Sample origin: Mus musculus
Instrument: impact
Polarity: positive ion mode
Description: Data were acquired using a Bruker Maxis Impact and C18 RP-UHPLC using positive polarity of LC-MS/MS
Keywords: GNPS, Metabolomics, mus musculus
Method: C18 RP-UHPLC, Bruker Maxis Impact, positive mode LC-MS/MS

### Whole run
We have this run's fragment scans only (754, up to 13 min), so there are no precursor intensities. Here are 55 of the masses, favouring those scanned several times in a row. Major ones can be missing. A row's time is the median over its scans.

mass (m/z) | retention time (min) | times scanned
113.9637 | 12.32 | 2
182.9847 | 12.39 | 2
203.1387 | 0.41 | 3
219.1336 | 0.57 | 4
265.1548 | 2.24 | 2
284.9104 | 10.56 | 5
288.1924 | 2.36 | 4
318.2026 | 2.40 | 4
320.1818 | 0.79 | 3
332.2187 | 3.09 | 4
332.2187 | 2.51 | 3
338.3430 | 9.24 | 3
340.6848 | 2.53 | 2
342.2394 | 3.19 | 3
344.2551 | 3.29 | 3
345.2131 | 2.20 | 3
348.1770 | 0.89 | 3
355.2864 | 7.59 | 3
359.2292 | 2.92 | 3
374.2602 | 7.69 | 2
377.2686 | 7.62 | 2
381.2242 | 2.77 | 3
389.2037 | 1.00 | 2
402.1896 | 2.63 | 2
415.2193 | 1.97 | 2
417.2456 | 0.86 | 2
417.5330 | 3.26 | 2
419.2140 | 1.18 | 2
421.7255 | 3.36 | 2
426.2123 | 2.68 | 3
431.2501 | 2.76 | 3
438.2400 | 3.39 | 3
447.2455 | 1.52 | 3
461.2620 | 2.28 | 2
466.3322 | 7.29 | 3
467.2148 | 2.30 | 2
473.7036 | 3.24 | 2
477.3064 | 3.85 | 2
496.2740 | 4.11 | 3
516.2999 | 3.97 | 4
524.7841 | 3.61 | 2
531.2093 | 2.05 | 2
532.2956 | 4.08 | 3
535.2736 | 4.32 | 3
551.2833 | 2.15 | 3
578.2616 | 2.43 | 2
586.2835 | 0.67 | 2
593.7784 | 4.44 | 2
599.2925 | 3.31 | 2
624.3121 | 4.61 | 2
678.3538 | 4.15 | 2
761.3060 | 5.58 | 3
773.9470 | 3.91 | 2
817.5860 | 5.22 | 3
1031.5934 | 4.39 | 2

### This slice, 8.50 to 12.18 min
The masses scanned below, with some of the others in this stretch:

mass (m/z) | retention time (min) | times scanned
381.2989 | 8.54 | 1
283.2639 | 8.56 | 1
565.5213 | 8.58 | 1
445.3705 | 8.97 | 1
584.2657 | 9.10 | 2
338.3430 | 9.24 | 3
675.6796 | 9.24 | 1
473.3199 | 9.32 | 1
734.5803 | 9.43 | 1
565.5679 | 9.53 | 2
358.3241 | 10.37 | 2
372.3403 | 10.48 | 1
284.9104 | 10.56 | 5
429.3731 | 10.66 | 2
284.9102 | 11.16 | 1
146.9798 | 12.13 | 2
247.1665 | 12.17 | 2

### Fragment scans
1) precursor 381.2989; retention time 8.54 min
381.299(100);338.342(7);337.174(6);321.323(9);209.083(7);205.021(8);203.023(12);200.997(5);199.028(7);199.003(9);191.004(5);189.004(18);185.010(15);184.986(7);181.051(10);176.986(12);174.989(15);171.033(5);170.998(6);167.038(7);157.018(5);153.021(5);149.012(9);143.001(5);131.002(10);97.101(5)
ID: Best ion formula, uncertain: C21H42NaO4+. This ion alone may not settle the call.

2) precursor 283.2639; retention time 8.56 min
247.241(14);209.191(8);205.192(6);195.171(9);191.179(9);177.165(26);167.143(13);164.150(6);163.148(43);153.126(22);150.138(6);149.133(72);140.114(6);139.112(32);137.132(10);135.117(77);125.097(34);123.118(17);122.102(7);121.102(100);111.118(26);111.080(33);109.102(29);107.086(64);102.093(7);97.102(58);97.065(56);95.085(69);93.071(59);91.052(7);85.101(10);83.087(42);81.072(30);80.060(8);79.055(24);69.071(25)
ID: Ion C18H35O2+, likely [M+H]+ of C18H34O2; structure open. Class: Fatty Acyls.
Peaks:
  247.241 C18H31+ (loss of 2 H2O)
  209.191 C14H25O+ (loss of C4H10O)
  167.143 C11H19O+
  149.133 C11H17+
  139.112 C9H15O+
  137.132 C10H17+
  135.117 C10H15+
  125.097 C8H13O+
  123.118 C9H15+
  121.102 C9H13+
  111.080 C7H11O+
  109.102 C8H13+
  107.086 C8H11+
  97.102 C7H13+
  97.065 C6H9O+
  95.085 C7H11+
  93.071 C7H9+
  85.101 C6H13+
  83.087 C6H11+
  79.055 C6H7+
  69.071 C5H9+

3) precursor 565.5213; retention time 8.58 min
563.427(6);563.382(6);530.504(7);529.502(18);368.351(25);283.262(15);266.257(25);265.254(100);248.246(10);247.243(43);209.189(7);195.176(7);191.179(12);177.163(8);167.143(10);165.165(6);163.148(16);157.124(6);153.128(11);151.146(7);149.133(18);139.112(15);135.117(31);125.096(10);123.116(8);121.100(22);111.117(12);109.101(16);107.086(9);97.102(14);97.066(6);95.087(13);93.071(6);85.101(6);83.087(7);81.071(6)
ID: Elutes with scan 2, and the two masses fit one molecule, C18H34O2, as [M+H]+ there and [2M+H]+ here. So this ion is probably C36H69O4+.
Peaks:
  529.502 C36H65O2+ (loss of 2 H2O)
  283.262 C18H35O2+
  265.254 C18H33O+
  247.243 C18H31+
  209.189 C14H25O+
  195.176 C13H23O+
  191.179 C14H23+
  177.163 C13H21+
  167.143 C11H19O+
  165.165 C12H21+
  163.148 C12H19+
  153.128 C10H17O+
  149.133 C11H17+
  139.112 C9H15O+
  135.117 C10H15+
  125.096 C8H13O+
  123.116 C9H15+
  121.100 C9H13+
  111.117 C8H15+
  109.101 C8H13+
  107.086 C8H11+
  97.102 C7H13+
  97.066 C6H9O+
  95.087 C7H11+
  85.101 C6H13+
  81.071 C6H9+

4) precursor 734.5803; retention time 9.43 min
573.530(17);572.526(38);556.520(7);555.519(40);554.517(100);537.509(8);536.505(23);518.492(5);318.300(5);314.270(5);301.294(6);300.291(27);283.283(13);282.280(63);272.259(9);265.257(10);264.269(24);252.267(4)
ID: Ion C40H80NO10+, likely [M+H]+ of C40H79NO10; structure open. Class: Sphingolipids.
Peaks:
  572.526 C34H70NO5+
  554.517 C34H68NO4+
  536.505 C34H66NO3+
  318.300 C18H40NO3+
  314.270 C18H36NO3+
  300.291 C18H38NO2+
  282.280 C18H36NO+
  272.259 C16H34NO2+
  264.269 C18H34N+
  252.267 C17H34N+

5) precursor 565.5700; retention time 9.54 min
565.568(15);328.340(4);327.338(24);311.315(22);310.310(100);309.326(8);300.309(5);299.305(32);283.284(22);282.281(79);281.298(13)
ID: [M+H]+ of C36H72N2O2; probably N-[2-(hexadecanoylamino)ethyl]octadecanamide, CCCCCCCCCCCCCCCCCC(=O)NCCNC(=O)CCCCCCCCCCCCCCC or a near isomer. Class: Fatty Acyls.
Peaks:
  565.568 C36H73N2O2+ (precursor)
  327.338 C20H43N2O+
  310.310 C20H40NO+
  309.326 C20H41N2+
  299.305 C18H39N2O+
  282.281 C18H36NO+

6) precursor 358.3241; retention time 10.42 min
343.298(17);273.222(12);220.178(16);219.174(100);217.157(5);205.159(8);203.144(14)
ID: Formula candidates: C23H40N3+ 0.23. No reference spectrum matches.

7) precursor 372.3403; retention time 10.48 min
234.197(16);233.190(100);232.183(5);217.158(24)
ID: Formula candidates: C24H42N3+ 0.14. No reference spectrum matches.

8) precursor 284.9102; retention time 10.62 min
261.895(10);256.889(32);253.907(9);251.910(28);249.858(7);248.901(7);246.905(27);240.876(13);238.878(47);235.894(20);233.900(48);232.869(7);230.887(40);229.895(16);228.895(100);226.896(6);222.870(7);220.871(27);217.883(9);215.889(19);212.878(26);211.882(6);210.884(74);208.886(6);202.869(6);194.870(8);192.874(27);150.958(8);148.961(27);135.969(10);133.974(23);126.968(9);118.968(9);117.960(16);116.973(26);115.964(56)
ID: Likely inorganic or metal-containing ion.

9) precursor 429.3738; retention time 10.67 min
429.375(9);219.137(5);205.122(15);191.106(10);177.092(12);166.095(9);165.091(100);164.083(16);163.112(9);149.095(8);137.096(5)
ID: Ion C29H49O2+, likely [M+H]+ of C29H48O2; structure open. Class: Prenol lipids.
Peaks:
  429.375 C29H49O2+ (precursor)
  219.137 C14H19O2+
  205.122 C13H17O2+
  191.106 C12H15O2+
  177.092 C11H13O2+
  165.091 C10H13O2+
  164.083 C10H12O2+•
  163.112 C11H15O+
  149.095 C10H13O+
  137.096 C9H13O+

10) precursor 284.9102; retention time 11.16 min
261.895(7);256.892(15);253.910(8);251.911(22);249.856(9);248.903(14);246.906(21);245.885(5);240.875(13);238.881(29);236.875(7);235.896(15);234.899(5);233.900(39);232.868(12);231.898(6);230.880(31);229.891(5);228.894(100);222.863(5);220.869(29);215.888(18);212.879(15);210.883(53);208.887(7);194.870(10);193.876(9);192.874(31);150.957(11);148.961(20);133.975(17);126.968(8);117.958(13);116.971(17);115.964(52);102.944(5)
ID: Likely inorganic or metal-containing ion.

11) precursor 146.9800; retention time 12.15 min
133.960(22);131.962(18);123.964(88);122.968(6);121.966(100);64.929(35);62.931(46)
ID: Likely inorganic or metal-containing ion.

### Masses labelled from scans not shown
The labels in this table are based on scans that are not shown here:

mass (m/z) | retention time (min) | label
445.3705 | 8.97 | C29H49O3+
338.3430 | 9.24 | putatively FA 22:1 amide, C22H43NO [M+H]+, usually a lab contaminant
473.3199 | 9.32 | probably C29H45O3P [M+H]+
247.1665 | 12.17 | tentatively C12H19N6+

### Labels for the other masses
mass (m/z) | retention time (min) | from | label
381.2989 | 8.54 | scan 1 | tentatively C21H42NaO4+
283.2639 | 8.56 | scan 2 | probably C18H34O2 [M+H]+
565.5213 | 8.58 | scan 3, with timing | probably [2M+H]+ of the molecule that gives 283.2639 (C18H34O2)
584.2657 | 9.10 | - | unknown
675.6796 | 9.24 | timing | probably [2M+H]+ of the molecule that gives 338.3430 (putatively FA 22:1 amide), usually a lab contaminant
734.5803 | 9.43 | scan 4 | probably C40H79NO10 [M+H]+
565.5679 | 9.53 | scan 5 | likely N-[2-(hexadecanoylamino)ethyl]octadecanamide or an isomer, C36H72N2O2 [M+H]+, usually a lab contaminant
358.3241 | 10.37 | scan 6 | unknown
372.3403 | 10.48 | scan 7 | unknown
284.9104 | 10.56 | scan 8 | probably an inorganic or metal-containing ion
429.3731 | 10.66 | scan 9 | probably C29H48O2 [M+H]+
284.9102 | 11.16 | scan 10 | probably an inorganic or metal-containing ion
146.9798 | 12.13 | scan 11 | probably an inorganic or metal-containing ion

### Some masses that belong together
- At 8.56 min, 2 masses probably come from one molecule, C18H34O2: 283.2639 [M+H]+ and 565.5213 [2M+H]+.
- At 9.24 min, 2 masses probably come from one molecule, putatively FA 22:1 amide (C22H43NO), usually a lab contaminant: 338.3430 [M+H]+ and 675.6796 [2M+H]+.